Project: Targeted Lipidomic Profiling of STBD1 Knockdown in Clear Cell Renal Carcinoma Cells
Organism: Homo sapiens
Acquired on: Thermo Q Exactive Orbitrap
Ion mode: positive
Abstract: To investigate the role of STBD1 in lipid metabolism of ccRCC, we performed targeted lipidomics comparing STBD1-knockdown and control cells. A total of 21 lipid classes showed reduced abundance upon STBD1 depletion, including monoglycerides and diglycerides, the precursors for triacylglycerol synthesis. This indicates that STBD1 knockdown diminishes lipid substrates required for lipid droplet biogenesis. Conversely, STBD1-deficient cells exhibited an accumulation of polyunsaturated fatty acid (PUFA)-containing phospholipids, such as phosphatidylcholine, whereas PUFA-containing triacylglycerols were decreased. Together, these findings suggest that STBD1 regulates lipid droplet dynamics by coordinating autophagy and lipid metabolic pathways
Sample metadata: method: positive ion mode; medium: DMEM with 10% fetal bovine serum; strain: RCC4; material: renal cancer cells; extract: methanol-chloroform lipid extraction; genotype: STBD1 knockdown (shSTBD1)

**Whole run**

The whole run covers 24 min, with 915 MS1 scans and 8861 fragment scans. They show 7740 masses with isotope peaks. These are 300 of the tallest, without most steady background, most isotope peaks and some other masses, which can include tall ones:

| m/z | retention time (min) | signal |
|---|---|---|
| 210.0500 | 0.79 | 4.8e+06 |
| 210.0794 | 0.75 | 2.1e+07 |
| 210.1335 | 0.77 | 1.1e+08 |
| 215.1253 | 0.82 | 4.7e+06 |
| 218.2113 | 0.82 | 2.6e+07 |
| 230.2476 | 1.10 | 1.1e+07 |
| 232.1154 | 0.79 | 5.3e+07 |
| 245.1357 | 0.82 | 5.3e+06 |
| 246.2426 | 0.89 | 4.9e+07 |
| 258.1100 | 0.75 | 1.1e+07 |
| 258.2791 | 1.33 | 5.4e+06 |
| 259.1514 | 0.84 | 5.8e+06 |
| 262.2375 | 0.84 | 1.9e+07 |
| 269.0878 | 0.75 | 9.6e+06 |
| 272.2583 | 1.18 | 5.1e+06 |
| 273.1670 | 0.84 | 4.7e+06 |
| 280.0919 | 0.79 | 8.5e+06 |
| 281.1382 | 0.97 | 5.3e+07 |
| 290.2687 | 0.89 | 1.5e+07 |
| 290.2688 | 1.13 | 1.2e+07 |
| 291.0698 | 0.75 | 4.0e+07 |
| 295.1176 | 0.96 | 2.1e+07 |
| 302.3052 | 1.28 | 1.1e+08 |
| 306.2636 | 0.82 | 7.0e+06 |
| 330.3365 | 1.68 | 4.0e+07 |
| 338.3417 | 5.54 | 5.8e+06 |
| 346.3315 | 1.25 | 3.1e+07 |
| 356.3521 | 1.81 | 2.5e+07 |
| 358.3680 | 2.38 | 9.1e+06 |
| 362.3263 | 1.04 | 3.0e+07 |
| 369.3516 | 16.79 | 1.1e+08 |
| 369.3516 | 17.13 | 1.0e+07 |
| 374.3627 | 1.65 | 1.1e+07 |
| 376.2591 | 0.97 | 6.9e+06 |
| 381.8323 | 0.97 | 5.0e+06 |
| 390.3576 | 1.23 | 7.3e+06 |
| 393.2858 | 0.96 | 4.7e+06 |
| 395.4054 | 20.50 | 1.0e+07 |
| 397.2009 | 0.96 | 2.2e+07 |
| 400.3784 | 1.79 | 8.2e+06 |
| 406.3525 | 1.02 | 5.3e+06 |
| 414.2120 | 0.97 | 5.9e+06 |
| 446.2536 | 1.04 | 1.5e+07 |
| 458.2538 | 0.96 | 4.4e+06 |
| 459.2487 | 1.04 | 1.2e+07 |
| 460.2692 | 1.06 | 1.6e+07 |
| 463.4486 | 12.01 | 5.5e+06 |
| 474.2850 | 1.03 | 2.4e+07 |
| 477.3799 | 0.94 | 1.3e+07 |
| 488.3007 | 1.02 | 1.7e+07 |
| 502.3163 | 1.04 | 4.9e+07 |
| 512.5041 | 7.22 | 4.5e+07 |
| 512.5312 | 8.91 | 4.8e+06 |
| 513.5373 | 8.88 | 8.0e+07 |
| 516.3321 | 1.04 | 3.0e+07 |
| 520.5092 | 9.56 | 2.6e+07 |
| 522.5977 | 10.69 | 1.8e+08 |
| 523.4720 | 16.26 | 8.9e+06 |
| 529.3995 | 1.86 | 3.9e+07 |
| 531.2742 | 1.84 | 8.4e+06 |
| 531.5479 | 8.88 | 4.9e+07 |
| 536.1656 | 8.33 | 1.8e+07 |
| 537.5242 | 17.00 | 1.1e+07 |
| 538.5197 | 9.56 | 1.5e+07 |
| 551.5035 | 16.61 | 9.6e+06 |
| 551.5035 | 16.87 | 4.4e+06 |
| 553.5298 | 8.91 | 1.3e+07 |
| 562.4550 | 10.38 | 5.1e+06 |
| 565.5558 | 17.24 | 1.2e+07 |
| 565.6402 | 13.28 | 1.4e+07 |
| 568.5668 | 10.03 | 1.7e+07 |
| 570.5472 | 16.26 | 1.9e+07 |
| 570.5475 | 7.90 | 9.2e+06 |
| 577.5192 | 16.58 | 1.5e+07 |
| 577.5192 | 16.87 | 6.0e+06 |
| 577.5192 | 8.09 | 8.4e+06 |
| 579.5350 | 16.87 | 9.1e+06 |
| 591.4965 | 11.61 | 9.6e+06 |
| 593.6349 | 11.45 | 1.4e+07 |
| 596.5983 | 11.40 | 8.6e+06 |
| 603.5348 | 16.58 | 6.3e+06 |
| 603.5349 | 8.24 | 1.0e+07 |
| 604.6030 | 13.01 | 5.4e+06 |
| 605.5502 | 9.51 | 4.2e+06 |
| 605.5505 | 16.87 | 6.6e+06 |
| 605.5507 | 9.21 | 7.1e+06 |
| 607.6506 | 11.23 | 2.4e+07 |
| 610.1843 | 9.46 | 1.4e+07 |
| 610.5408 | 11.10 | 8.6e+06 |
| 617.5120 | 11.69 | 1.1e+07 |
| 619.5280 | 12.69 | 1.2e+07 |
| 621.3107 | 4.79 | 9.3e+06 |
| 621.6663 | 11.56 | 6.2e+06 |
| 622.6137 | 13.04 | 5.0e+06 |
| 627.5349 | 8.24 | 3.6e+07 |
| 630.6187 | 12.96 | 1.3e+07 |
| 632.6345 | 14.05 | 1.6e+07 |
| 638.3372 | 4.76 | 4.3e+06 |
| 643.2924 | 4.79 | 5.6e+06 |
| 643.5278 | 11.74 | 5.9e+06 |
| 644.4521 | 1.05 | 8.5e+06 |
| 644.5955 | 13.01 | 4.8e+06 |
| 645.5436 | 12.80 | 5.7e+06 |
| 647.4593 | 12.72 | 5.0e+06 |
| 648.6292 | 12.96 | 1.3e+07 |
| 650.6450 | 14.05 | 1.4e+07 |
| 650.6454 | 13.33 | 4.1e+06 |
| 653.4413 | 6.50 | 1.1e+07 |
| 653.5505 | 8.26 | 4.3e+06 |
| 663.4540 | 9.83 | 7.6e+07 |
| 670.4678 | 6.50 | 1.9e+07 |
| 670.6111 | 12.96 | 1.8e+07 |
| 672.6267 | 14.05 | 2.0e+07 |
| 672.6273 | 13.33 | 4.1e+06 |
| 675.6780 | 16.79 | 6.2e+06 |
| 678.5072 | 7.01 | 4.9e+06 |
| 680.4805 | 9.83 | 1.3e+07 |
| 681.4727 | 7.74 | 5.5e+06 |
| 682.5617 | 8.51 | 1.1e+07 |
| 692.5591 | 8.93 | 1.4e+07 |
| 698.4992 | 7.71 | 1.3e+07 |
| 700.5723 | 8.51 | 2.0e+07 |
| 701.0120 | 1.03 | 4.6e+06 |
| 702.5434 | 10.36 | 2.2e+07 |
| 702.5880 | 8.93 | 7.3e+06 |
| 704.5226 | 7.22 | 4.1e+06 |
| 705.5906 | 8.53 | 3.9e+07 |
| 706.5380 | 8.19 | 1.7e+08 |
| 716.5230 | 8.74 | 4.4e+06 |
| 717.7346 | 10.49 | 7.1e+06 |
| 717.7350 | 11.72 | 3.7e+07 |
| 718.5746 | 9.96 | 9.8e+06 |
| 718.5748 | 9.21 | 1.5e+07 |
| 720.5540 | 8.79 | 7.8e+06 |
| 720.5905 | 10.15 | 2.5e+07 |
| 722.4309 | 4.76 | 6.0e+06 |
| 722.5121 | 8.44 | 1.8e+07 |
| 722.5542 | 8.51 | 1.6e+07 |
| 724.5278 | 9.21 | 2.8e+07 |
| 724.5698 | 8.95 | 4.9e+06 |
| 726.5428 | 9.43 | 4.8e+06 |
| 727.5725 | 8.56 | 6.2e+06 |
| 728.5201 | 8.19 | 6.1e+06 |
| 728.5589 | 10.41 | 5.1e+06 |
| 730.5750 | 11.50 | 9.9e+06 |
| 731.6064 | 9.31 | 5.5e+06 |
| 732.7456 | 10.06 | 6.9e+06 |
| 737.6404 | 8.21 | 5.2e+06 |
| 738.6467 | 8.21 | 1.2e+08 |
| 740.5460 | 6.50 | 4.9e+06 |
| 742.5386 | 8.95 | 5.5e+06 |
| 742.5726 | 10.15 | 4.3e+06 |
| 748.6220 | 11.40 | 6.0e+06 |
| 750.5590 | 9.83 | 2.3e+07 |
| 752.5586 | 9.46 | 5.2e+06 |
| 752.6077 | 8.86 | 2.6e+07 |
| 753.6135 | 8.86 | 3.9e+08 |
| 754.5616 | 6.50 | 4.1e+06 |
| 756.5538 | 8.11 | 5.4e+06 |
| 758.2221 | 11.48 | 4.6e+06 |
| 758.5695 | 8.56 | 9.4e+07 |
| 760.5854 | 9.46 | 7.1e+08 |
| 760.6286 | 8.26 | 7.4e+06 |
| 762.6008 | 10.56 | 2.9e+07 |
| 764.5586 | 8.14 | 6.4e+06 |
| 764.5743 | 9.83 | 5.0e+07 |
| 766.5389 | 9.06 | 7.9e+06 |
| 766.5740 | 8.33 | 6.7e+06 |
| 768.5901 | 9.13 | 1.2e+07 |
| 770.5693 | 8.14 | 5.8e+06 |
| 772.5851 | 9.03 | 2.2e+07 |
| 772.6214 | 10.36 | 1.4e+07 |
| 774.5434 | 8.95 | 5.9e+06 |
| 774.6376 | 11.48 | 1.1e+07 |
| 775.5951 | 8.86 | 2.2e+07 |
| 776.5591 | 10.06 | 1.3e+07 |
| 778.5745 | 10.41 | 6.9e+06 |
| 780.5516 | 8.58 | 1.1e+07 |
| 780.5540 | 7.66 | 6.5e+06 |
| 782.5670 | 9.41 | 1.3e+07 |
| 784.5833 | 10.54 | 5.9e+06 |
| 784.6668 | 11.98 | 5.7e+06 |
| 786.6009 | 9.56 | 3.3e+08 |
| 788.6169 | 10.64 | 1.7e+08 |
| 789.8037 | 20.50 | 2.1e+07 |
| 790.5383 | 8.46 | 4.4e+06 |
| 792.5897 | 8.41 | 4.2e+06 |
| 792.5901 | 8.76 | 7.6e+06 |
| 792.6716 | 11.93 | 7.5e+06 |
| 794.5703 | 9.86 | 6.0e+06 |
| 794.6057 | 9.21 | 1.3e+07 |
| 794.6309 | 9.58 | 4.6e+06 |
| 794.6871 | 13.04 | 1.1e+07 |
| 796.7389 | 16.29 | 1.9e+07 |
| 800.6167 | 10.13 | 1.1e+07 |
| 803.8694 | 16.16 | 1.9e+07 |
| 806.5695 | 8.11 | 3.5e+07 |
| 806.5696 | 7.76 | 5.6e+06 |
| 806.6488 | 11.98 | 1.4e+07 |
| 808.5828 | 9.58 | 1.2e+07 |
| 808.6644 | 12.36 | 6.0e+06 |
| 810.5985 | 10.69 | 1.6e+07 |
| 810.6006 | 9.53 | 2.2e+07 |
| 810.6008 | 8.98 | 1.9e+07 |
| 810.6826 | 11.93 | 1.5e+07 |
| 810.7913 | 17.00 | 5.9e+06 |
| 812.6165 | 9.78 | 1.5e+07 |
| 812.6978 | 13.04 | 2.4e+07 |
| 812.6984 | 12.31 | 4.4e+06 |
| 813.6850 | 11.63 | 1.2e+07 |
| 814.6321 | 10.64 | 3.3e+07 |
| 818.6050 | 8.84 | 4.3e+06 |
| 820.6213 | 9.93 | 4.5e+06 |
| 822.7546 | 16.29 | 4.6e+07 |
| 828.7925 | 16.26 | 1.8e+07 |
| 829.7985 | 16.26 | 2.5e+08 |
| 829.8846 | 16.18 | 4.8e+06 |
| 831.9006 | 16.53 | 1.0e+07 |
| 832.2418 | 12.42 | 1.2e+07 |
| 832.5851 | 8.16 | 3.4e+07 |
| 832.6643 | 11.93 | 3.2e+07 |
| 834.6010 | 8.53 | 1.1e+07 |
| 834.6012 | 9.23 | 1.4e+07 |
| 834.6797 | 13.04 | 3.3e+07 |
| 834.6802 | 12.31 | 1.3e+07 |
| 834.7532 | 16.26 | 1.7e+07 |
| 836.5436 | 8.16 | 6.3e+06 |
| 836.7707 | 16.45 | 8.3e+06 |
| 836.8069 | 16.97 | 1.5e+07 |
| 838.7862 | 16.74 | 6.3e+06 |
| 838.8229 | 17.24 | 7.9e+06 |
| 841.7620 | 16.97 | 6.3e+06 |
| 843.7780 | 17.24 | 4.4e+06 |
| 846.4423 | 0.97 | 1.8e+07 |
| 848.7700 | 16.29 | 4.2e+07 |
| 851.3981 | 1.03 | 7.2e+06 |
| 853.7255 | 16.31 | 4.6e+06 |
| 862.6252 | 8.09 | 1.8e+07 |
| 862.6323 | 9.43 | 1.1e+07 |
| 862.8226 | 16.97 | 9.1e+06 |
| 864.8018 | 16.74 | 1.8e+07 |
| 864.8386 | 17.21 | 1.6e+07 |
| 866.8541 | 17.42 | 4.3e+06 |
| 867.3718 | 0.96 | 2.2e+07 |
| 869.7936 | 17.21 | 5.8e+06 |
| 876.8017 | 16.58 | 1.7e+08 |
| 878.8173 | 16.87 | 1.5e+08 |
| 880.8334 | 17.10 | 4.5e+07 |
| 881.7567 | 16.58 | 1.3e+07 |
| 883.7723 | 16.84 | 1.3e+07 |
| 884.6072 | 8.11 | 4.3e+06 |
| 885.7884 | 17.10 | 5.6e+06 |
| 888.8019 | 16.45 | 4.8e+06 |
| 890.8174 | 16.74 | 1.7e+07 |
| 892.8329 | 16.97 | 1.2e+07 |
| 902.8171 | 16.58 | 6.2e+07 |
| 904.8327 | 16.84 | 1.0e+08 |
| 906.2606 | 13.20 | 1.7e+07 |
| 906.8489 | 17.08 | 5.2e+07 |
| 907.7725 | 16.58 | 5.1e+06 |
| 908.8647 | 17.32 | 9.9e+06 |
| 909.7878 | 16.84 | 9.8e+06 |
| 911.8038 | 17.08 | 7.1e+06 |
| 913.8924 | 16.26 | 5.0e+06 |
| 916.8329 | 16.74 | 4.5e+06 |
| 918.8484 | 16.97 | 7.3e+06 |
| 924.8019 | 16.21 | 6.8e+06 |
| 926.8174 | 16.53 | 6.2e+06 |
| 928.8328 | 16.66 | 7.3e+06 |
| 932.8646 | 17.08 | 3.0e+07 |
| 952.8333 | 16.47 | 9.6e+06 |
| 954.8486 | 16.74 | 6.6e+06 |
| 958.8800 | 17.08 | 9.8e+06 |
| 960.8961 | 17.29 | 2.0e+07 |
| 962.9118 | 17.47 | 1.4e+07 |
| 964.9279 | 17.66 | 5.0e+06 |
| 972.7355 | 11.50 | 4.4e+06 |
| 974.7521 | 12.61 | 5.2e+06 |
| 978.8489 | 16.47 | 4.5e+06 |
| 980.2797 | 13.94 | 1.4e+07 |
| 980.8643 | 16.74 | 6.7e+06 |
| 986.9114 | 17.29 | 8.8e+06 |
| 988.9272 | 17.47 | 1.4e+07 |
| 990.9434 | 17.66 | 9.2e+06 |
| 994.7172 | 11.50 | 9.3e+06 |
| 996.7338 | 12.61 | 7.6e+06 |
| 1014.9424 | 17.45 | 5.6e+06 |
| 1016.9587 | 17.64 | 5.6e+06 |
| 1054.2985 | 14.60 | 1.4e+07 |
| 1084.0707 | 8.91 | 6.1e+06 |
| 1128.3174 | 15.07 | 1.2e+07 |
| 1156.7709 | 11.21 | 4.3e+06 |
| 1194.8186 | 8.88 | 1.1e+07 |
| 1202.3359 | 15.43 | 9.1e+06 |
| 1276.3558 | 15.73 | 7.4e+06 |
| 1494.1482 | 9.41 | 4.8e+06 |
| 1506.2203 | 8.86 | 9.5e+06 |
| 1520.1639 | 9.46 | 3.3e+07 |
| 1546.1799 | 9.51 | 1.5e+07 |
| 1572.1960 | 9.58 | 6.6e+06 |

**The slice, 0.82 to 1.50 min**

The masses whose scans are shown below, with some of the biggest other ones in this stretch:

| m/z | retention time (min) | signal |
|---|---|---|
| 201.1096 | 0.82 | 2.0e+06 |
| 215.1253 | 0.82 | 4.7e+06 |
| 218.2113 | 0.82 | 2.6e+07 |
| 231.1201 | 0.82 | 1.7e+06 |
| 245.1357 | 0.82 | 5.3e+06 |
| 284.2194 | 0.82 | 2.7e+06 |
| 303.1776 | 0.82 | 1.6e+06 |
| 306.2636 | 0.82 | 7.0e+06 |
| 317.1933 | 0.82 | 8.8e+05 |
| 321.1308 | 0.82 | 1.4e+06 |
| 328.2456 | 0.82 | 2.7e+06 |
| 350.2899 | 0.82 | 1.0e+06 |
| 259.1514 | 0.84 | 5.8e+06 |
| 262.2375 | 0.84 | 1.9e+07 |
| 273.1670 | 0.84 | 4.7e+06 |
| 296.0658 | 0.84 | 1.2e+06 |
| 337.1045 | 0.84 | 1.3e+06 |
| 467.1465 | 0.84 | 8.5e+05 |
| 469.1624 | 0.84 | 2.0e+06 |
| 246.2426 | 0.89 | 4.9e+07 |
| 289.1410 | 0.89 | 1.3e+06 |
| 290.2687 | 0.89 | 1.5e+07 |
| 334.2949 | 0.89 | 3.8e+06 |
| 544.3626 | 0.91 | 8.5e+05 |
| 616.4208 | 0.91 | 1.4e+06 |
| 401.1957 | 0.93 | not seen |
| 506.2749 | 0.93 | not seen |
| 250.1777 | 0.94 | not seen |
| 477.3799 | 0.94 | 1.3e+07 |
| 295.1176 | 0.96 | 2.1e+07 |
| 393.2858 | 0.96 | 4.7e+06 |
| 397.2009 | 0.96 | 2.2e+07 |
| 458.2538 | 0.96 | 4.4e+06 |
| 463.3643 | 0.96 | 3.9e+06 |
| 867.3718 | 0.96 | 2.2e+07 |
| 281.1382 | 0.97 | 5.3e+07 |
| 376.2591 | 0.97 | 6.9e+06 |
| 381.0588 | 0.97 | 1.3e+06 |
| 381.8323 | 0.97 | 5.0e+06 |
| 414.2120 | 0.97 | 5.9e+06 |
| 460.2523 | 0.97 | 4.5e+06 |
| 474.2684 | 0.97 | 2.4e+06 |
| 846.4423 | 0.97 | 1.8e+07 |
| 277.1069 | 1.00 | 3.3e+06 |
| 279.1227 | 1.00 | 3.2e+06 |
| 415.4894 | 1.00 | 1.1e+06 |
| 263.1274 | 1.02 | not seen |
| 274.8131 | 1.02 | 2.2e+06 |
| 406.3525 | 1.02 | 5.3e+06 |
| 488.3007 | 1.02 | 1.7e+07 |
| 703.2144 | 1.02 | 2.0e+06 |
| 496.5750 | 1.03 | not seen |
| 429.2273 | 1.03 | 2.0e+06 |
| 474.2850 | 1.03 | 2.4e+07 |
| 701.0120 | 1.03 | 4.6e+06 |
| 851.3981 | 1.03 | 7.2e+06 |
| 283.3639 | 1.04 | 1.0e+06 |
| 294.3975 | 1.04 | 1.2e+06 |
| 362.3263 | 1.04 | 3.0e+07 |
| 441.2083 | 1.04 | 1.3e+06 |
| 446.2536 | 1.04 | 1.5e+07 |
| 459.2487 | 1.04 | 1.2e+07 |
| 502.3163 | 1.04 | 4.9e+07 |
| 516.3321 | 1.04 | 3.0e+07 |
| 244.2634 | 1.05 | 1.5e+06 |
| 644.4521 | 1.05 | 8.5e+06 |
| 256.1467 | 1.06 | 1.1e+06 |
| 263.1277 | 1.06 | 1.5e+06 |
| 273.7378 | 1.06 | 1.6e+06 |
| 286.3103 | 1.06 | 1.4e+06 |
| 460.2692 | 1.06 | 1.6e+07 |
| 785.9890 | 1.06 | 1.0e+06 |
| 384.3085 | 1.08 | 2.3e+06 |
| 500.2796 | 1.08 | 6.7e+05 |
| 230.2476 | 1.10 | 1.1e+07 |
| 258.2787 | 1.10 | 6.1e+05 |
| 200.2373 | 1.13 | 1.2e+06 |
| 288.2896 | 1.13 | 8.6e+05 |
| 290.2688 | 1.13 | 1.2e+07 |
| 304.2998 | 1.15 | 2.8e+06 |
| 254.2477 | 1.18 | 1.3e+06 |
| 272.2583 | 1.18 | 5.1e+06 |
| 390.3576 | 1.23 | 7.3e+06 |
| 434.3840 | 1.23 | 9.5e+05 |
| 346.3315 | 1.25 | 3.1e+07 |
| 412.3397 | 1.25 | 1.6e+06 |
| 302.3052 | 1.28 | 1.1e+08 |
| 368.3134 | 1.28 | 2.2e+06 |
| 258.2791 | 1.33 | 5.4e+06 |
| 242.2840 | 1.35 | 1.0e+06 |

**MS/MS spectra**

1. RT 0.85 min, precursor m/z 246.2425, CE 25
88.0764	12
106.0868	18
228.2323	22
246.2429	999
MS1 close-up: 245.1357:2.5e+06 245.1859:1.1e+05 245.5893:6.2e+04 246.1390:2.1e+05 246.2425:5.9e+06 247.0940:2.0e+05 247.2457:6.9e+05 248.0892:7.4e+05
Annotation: Ion formula C14H32NO2+; adduct and structure open.

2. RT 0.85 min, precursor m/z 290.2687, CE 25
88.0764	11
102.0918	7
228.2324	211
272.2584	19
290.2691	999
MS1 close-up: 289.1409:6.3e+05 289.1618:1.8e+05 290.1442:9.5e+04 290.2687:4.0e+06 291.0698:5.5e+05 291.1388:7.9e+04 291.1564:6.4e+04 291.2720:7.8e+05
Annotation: Ion C16H36NO3+, likely [M+H]+ of C16H35NO3; structure open.
Annotated peaks: 290.2691 C16H36NO3+ precursor; 228.2324 C14H30NO+; 88.0764 C4H10NO+
Candidates for C16H35NO3 [M+H]+, with the chance of each: 0.23 N,N-bis(2-hydroxyethyl)dodecan-1-amine oxide, CCCCCCCCCCCC[N+]([O-])(CCO)CCO; 0.21 2-[decyl-[2-(2-hydroxyethoxy)ethyl]amino]ethanol, CCCCCCCCCCN(CCO)CCOCCO; 0.05 1-[bis(2-hydroxyethyl)amino]dodecan-2-ol, CCCCCCCCCCC(O)CN(CCO)CCO; 0.51 something else

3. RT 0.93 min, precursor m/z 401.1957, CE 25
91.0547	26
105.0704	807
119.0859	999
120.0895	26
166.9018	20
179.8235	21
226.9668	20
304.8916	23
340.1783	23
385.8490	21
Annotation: Tentatively CCc1ccc(C2OC3COC(c4ccc(C)cc4)OC3C(C(O)CO)O2)cc1 or a related isomer (C23H28O6, [M+H]+).
Annotated peaks: 119.0859 C9H11+; 105.0704 C8H9+
Candidates for C23H28O6 [M+H]+, with the chance of each: 0.18 CCc1ccc(C2OC3COC(c4ccc(C)cc4)OC3C(C(O)CO)O2)cc1; 0.13 CCc1ccc(C2OCC3OC(c4ccc(C)cc4)OC(C(O)CO)C3O2)cc1; 0.10 Cc1ccc(C2OCC3OC(c4ccc(C)c(C)c4)OC(C(O)CO)C3O2)cc1; 0.06 Cc1ccc(C2OC3COC(c4ccc(C)c(C)c4)OC3C(C(O)CO)O2)cc1; 0.53 something else

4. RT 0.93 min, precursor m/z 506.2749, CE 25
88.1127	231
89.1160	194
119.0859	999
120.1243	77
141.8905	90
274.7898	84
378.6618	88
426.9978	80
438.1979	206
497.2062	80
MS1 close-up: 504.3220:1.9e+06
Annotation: Low-mass fragments fit 119.0859 C9H11+, 88.1127 C5H14N+. Candidate ion formulas, none certain: C27H40NO8+ 0.11. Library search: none.

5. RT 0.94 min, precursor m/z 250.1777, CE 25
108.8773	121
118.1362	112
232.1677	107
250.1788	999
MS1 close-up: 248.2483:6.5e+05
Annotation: Ion formula C13H25NNaO2+; adduct and structure open. Another ion of the same compound would help confirm this.

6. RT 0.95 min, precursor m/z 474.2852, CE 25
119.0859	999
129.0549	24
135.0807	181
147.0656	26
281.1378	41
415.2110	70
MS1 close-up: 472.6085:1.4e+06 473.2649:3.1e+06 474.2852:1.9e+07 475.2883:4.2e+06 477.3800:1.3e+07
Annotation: Ion formula C27H40NO6+; adduct and structure open.
Annotated peaks: 135.0807 C9H11O+; 119.0859 C9H11+

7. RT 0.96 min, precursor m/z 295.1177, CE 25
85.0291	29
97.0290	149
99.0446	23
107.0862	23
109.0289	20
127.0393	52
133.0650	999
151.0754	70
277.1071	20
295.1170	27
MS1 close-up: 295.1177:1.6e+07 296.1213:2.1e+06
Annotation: Ion formula C15H19O6+; adduct and structure open.
Annotated peaks: 295.1170 C15H19O6+ precursor; 151.0754 C9H11O2+; 133.0650 C9H9O+; 127.0393 C6H7O3+; 97.0290 C5H5O2+

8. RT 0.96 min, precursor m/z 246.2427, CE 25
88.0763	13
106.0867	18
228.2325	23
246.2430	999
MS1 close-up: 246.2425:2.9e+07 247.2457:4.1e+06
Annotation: Ion formula C14H32NO2+; adduct and structure open.
Annotated peaks: 246.2430 C14H32NO2+ precursor; 228.2325 C14H30NO+

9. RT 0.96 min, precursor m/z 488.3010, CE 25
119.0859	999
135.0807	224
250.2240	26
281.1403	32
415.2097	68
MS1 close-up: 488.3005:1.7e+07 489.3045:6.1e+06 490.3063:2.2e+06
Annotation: Ion formula C28H42NO6+; adduct and structure open.
Annotated peaks: 135.0807 C9H11O+; 119.0859 C9H11+

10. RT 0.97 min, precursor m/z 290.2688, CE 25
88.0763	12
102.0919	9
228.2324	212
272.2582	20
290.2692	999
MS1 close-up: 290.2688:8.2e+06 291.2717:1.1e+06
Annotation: Ion C16H36NO3+, likely [M+H]+ of C16H35NO3; structure open.
Annotated peaks: 290.2692 C16H36NO3+ precursor; 228.2324 C14H30NO+; 102.0919 C5H12NO+; 88.0763 C4H10NO+
Candidates for C16H35NO3 [M+H]+, with the chance of each: 0.23 N,N-bis(2-hydroxyethyl)dodecan-1-amine oxide, CCCCCCCCCCCC[N+]([O-])(CCO)CCO; 0.21 2-[decyl-[2-(2-hydroxyethoxy)ethyl]amino]ethanol, CCCCCCCCCCN(CCO)CCOCCO; 0.05 1-[bis(2-hydroxyethyl)amino]dodecan-2-ol, CCCCCCCCCCC(O)CN(CCO)CCO; 0.51 something else

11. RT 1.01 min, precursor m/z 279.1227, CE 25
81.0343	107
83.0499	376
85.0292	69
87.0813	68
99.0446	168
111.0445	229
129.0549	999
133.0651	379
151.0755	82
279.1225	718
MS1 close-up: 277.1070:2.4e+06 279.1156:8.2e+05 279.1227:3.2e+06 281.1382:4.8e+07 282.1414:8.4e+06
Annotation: Ion formula C15H19O5+; adduct and structure open.
Annotated peaks: 279.1225 C15H19O5+ precursor; 151.0755 C9H11O2+; 133.0651 C9H9O+; 129.0549 C6H9O3+; 111.0445 C6H7O2+; 99.0446 C5H7O2+; 87.0813 C5H11O+; 85.0292 C4H5O2+; 83.0499 C5H7O+; 81.0343 C5H5O+

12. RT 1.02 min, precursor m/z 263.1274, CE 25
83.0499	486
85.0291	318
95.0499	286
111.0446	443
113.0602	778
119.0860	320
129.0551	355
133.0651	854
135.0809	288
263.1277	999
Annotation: Ion formula C15H19O4+; adduct and structure open.
Annotated peaks: 263.1277 C15H19O4+ precursor; 135.0809 C9H11O+; 133.0651 C9H9O+; 129.0551 C6H9O3+; 119.0860 C9H11+; 113.0602 C6H9O2+; 111.0446 C6H7O2+; 95.0499 C6H7O+; 85.0291 C4H5O2+; 83.0499 C5H7O+

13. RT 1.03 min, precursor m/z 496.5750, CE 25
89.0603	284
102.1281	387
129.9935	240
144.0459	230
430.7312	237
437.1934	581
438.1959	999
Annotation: Low-mass fragments fit 102.1281 C6H16N+, 89.0603 C4H9O2+. Formula: undetermined. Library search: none.

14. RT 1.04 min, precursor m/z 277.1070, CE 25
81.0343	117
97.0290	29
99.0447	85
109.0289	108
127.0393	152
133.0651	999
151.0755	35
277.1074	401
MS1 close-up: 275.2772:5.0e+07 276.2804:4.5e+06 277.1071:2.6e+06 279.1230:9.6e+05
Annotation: Ion formula C15H17O5+; adduct and structure open.
Annotated peaks: 277.1074 C15H17O5+ precursor; 133.0651 C9H9O+; 127.0393 C6H7O3+; 109.0289 C6H5O2+; 99.0447 C5H7O2+; 81.0343 C5H5O+

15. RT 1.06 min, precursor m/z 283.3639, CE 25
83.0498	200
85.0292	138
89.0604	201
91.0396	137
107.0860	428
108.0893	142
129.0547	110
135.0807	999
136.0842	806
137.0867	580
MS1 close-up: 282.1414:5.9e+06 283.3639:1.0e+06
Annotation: Low-mass fragments fit 83.0498 C5H7O+. Formula: undetermined. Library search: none.

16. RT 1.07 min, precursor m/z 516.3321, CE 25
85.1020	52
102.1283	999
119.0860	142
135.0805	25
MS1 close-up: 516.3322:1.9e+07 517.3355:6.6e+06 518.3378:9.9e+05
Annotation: Candidate ion formulas, none certain: C30H46NO6+ 0.89. Under C30H46NO6+: assigned ions: 119.0860 C9H11+, 102.1283 C6H16N+, 85.1020 C6H13+. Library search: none.

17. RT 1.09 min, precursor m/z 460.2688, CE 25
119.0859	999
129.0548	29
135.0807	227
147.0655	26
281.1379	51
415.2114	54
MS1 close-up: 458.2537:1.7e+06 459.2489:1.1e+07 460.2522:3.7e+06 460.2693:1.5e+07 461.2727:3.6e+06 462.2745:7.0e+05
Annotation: Low-mass fragments fit 135.0807 C9H11O+, 119.0859 C9H11+. Formula: undetermined. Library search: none.

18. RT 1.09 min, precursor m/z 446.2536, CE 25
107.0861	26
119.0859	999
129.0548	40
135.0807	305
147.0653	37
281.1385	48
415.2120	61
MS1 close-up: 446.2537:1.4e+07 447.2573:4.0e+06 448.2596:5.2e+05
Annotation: Ion C25H36NO6+, likely [M+NH4]+ of C25H32O6; structure open.
Annotated peaks: 135.0807 C9H11O+; 119.0859 C9H11+
Candidates for C25H32O6 [M+NH4]+, with the chance of each: 0.13 Cc1ccc(C2OC(C(O)CO)C3OC(c4ccc(C)c(C)c4)OC(C)C3O2)cc1C; 0.09 Cc1ccc(C2OC3COC(c4ccc(C(C)C)cc4)OC3C(C(O)CO)O2)cc1C; 0.05 Cc1ccc(C2OCC3OC(c4ccc(C(C)C)cc4)OC(C(O)CO)C3O2)cc1C; 0.73 something else

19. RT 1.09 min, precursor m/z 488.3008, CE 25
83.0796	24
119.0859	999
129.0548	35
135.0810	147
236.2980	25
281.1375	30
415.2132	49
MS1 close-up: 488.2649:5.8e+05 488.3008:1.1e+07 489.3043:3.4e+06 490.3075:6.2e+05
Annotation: Ion formula C28H42NO6+; adduct and structure open.
Annotated peaks: 415.2132 C24H31O6+; 135.0810 C9H11O+; 119.0859 C9H11+

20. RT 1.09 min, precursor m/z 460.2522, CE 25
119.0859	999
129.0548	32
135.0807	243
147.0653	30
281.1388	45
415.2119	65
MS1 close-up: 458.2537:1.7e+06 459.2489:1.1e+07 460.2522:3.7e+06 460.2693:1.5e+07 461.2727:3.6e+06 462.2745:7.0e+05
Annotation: Low-mass fragments fit 135.0807 C9H11O+, 119.0859 C9H11+. Formula: undetermined. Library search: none. The spectrum may be mixed.

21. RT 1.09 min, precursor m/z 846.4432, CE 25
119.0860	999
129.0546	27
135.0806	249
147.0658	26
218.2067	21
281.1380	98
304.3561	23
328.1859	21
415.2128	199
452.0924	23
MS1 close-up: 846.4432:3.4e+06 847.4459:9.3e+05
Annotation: Low-mass fragments fit 135.0806 C9H11O+, 119.0860 C9H11+. Formula: undetermined. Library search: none.

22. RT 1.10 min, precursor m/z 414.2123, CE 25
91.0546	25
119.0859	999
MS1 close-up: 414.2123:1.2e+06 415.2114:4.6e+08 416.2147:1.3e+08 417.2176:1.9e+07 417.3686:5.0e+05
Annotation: Low-mass fragments fit 119.0859 C9H11+. Candidate ion formulas, none certain: C20H32NO8+ 0.57. Top candidate: [M+NH4]+ of C20H28O8. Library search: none.

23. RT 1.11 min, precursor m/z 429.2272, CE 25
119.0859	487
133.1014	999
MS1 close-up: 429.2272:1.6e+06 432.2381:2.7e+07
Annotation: Appears at about the same time as scan 18, and together they fit one molecule, C25H32O6, as [M+NH4]+ there and [M+H]+ here. That would make the ion C25H33O6+.
Annotated peaks: 133.1014 C10H13+; 119.0859 C9H11+

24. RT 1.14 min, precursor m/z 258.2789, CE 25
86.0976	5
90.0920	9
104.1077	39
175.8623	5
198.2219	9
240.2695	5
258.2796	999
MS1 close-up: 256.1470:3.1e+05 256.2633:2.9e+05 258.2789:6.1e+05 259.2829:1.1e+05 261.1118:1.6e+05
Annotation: Ion formula C16H36NO+; adduct and structure open.
Annotated peaks: 258.2796 C16H36NO+ precursor; 240.2695 C16H34N+; 198.2219 C13H28N+; 104.1077 C5H14NO+; 90.0920 C4H12NO+; 86.0976 C5H12N+

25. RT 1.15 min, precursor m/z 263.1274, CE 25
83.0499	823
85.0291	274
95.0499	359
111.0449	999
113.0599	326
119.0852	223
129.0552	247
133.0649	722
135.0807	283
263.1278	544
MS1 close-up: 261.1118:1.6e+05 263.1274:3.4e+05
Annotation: Ion formula C15H19O4+; adduct and structure open.
Annotated peaks: 263.1278 C15H19O4+ precursor; 135.0807 C9H11O+; 133.0649 C9H9O+; 129.0552 C6H9O3+; 119.0852 C9H11+; 113.0599 C6H9O2+; 111.0449 C6H7O2+; 95.0499 C6H7O+; 85.0291 C4H5O2+; 83.0499 C5H7O+

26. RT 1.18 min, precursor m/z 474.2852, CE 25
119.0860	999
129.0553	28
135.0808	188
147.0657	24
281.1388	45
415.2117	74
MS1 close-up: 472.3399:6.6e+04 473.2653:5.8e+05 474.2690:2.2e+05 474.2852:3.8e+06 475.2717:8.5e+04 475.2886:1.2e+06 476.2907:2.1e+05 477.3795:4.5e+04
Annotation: Ion formula C27H40NO6+; adduct and structure open.
Annotated peaks: 281.1388 C15H21O5+; 135.0808 C9H11O+; 119.0860 C9H11+

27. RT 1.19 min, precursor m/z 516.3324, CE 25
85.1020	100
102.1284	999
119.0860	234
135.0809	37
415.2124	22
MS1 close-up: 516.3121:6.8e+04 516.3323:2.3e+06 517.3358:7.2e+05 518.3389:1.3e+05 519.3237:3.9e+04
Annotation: Formula only (level 4): ion C30H46NO6+; adduct uncertain.
Annotated peaks: 119.0860 C9H11+; 102.1284 C6H16N+; 85.1020 C6H13+

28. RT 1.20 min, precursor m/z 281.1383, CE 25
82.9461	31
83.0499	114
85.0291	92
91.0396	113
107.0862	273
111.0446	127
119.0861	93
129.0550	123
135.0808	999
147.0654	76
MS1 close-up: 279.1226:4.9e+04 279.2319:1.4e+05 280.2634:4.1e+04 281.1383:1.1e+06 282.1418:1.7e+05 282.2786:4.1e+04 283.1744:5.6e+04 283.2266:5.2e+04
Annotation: Ion formula C15H21O5+; adduct and structure open.
Annotated peaks: 147.0654 C6H11O4+; 135.0808 C9H11O+; 129.0550 C6H9O3+; 119.0861 C9H11+; 111.0446 C6H7O2+; 107.0862 C8H11+; 91.0396 C3H7O3+; 85.0291 C4H5O2+; 83.0499 C5H7O+
Candidates for C15H22O6 [M+H-H2O]+, with the chance of each: 0.09 Cc1ccc(C2OC(CO)C(O)C(C(O)CO)O2)cc1C; 0.05 Cc1ccc(C2OCC(O)C(C(O)C(O)CO)O2)c(C)c1; 0.86 something else

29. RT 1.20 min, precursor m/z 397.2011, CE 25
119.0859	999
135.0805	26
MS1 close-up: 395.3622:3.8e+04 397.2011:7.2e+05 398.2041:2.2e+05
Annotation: Ion formula C24H29O5+; adduct and structure open.
Annotated peaks: 119.0859 C9H11+
Candidates for C24H30O6 [M+H-H2O]+, with the chance of each: 0.21 Dimethyldibenzylidene sorbitol, Cc1ccc(C2OC3COC(c4ccc(C)c(C)c4)OC3C(C(O)CO)O2)cc1C; 0.07 Cc1ccc(C)c(C2OC3COC(c4cc(C)ccc4C)OC3C(C(O)CO)O2)c1; 0.72 something else

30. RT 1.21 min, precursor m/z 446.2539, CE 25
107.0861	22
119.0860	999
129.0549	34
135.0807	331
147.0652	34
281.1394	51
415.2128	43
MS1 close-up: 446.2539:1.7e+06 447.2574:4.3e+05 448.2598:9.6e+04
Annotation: Ion formula C25H36NO6+; adduct and structure open.
Annotated peaks: 415.2128 C24H31O6+; 281.1394 C15H21O5+; 135.0807 C9H11O+; 119.0860 C9H11+

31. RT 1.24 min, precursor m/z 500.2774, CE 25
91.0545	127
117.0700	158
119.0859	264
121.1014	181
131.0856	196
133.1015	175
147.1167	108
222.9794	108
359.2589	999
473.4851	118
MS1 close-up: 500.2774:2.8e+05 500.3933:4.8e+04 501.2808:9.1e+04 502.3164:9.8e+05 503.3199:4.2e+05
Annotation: Level 3: LPE 20:5 | C25H42NO7P | [M+H]+.
Annotated peaks: 359.2589 C23H35O3+; 147.1167 C11H15+; 133.1015 C10H13+; 131.0856 C10H11+; 121.1014 C9H13+; 119.0859 C9H11+; 117.0700 C9H9+; 91.0545 C7H7+

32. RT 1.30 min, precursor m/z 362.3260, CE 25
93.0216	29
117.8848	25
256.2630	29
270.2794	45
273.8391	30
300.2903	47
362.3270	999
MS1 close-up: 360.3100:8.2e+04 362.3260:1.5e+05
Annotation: Tentative composition C20H44NO4+. A better scan would help confirm this.

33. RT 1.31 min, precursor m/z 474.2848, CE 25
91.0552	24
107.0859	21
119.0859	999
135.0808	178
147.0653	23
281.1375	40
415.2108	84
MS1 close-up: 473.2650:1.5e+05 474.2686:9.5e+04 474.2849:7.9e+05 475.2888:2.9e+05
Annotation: Ion formula C27H40NO6+; adduct and structure open.
Annotated peaks: 135.0808 C9H11O+; 119.0859 C9H11+

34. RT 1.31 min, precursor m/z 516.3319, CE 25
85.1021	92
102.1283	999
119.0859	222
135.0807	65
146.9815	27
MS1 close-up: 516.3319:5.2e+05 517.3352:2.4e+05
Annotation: Candidate ion formulas, none certain: C30H46NO6+ 0.89. Under C30H46NO6+: peaks explained: 135.0807 C9H11O+, 119.0859 C9H11+, 102.1283 C6H16N+, 85.1021 C6H13+. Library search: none.

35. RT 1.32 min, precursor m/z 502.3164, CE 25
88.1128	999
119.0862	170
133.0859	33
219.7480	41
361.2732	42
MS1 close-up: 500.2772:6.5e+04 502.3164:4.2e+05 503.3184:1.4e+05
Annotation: Low-mass fragments fit 119.0862 C9H11+, 88.1128 C5H14N+. Candidate ion formulas, none certain: C29H44NO6+ 0.84. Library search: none.

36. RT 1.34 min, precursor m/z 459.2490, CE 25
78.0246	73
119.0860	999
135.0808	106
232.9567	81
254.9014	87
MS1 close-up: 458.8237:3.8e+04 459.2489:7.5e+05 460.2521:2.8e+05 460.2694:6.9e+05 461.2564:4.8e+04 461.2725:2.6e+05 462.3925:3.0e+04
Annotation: Low-mass fragments fit 135.0808 C9H11O+, 119.0860 C9H11+. Formula: undetermined. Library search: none.

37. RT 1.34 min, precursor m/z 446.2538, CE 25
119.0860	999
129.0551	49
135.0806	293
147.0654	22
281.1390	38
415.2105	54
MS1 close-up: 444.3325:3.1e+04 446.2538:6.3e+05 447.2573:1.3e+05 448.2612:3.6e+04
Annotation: Ion C25H36NO6+, likely [M+NH4]+ of C25H32O6; structure open.
Annotated peaks: 135.0806 C9H11O+; 129.0551 C6H9O3+; 119.0860 C9H11+
Candidates for C25H32O6 [M+NH4]+, with the chance of each: 0.13 Cc1ccc(C2OC(C(O)CO)C3OC(c4ccc(C)c(C)c4)OC(C)C3O2)cc1C; 0.09 Cc1ccc(C2OC3COC(c4ccc(C(C)C)cc4)OC3C(C(O)CO)O2)cc1C; 0.05 Cc1ccc(C2OCC3OC(c4ccc(C(C)C)cc4)OC(C(O)CO)C3O2)cc1C; 0.73 something else

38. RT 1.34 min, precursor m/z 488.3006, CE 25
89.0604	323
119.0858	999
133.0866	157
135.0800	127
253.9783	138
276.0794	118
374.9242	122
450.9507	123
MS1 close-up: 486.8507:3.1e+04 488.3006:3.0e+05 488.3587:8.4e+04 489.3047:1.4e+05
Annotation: Ion formula C28H42NO6+; adduct and structure open. A better scan would help confirm this.
Annotated peaks: 119.0858 C9H11+

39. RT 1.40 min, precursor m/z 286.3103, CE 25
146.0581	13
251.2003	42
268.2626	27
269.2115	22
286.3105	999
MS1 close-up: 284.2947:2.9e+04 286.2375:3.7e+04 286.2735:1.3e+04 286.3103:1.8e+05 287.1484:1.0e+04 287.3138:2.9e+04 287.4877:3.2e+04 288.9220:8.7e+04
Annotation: Tentative composition C18H40NO+. A better scan would help confirm this.

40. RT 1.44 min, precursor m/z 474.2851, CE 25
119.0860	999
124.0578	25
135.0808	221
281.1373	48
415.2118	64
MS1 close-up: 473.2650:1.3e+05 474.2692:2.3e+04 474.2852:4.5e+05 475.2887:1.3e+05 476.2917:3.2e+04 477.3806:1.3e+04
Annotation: Ion formula C27H40NO6+; adduct and structure open.
Annotated peaks: 135.0808 C9H11O+; 119.0860 C9H11+

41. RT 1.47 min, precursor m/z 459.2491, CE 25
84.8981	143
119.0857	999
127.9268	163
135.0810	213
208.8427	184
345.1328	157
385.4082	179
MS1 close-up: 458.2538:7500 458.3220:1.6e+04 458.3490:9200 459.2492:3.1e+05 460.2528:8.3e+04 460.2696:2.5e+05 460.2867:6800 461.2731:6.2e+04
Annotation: Low-mass fragments fit 135.0810 C9H11O+, 119.0857 C9H11+. Candidate ion formulas, none certain: C25H35N2O6+ 0.30. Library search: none.

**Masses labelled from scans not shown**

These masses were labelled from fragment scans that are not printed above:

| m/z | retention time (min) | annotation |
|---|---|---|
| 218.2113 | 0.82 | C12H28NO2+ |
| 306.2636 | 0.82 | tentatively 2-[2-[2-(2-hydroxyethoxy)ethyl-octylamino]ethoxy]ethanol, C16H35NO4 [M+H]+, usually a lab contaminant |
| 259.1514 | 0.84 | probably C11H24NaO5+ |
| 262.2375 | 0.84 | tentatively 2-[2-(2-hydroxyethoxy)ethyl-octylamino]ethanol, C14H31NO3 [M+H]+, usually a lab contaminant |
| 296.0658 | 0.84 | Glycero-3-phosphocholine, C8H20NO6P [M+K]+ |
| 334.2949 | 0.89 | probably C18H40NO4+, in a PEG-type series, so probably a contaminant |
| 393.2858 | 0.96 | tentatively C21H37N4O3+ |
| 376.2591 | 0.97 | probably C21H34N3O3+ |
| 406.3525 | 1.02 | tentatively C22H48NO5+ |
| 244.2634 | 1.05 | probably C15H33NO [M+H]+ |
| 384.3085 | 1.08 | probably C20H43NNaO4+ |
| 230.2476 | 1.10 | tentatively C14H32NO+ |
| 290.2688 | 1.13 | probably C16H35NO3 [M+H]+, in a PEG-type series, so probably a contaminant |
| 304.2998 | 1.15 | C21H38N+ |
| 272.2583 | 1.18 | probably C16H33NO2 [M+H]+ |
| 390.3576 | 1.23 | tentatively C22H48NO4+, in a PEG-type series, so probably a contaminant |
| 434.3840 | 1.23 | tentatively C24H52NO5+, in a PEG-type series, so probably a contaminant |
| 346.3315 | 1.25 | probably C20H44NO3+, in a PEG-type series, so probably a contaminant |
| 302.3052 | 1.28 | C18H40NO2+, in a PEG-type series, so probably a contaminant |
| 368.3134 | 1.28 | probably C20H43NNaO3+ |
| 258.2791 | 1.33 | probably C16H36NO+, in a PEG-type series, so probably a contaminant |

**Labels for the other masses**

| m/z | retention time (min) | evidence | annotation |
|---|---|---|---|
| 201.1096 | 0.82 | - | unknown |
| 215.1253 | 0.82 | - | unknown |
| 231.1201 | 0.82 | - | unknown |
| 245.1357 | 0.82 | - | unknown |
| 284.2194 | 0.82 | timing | probably [M+Na]+ of the molecule that gives 262.2375 (C14H31NO3), usually a lab contaminant |
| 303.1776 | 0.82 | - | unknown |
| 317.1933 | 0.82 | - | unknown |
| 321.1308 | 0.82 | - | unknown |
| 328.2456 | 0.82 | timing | probably [M+Na]+ of the molecule that gives 306.2636 (C16H35NO4), usually a lab contaminant |
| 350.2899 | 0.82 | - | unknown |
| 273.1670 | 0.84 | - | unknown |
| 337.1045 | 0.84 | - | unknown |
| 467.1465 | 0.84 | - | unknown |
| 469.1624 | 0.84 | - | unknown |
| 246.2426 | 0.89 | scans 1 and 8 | C14H32NO2+, in a PEG-type series, so probably a contaminant |
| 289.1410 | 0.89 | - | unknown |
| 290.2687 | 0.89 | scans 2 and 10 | probably C16H35NO3 [M+H]+, in a PEG-type series, so probably a contaminant |
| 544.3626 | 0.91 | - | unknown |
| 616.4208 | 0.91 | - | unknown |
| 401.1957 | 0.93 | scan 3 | tentatively CCc1ccc(C2OC3COC(c4ccc(C)cc4)OC3C(C(O)CO)O2)cc1 or an isomer, C23H28O6 [M+H]+ (not in the survey scan, so doubtful) |
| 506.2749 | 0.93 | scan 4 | unknown |
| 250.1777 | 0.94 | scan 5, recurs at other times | probably C13H25NNaO2+ (not in the survey scan, so doubtful) (perhaps background, or a peak's tail) |
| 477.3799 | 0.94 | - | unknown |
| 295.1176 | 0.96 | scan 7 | C15H19O6+ |
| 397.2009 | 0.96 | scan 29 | C24H29O5+ |
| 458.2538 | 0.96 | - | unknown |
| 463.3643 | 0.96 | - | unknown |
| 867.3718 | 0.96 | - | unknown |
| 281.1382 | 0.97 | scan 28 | C15H21O5+ |
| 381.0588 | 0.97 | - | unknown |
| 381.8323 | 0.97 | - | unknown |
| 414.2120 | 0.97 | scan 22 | unknown |
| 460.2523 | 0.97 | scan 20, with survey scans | probably an isotope peak of 458.2538 |
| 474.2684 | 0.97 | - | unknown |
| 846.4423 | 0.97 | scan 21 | unknown |
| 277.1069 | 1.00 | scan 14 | C15H17O5+ |
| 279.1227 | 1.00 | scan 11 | C15H19O5+ |
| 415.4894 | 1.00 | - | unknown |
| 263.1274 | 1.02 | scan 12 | C15H19O4+ (not in the survey scan, so doubtful) |
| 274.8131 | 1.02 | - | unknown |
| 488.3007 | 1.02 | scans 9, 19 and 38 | C28H42NO6+ |
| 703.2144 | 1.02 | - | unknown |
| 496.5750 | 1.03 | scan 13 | unknown |
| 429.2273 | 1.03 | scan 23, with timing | probably [M+H]+ of the molecule that gives 446.2536 (C25H32O6) |
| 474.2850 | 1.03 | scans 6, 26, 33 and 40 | C27H40NO6+ |
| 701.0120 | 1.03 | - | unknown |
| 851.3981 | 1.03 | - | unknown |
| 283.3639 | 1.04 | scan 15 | unknown |
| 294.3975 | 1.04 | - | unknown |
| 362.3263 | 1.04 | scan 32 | tentatively C20H44NO4+ |
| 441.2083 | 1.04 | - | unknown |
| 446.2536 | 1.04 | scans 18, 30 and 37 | probably C25H32O6 [M+NH4]+ |
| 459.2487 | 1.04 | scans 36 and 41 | unknown |
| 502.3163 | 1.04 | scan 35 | unknown |
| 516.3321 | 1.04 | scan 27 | C30H46NO6+ |
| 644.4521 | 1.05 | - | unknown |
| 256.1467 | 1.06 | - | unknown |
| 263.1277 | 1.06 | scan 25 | C15H19O4+ |
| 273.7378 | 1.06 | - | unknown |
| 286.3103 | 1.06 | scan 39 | tentatively C18H40NO+, in a PEG-type series, so probably a contaminant |
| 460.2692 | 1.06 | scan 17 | unknown |
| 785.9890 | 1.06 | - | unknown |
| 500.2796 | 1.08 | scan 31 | LPE 20:5, C25H42NO7P [M+H]+ |
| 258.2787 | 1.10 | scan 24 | C16H36NO+, in a PEG-type series, so probably a contaminant |
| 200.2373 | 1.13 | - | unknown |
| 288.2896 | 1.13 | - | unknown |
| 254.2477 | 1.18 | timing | probably [M+H-H2O]+ of the molecule that gives 272.2583 (C16H33NO2) |
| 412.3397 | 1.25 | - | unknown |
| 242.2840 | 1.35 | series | probably a PEG-type polymer or detergent, one of a series 44.026 Da apart in neutral mass |

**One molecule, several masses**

- At 0.82 min, 2 masses probably come from one molecule, tentatively 2-[2-[2-(2-hydroxyethoxy)ethyl-octylamino]ethoxy]ethanol (C16H35NO4), usually a lab contaminant: 306.2636 [M+H]+ and 328.2456 [M+Na]+.
- At 0.84 min, 2 masses probably come from one molecule, tentatively 2-[2-(2-hydroxyethoxy)ethyl-octylamino]ethanol (C14H31NO3), usually a lab contaminant: 262.2375 [M+H]+ and 284.2194 [M+Na]+.
- At 1.04 min, 2 masses probably come from one molecule, C25H32O6: 446.2536 [M+NH4]+ and 429.2273 [M+H]+.
- At 1.18 min, 2 masses probably come from one molecule, C16H33NO2: 272.2583 [M+H]+ and 254.2477 [M+H-H2O]+.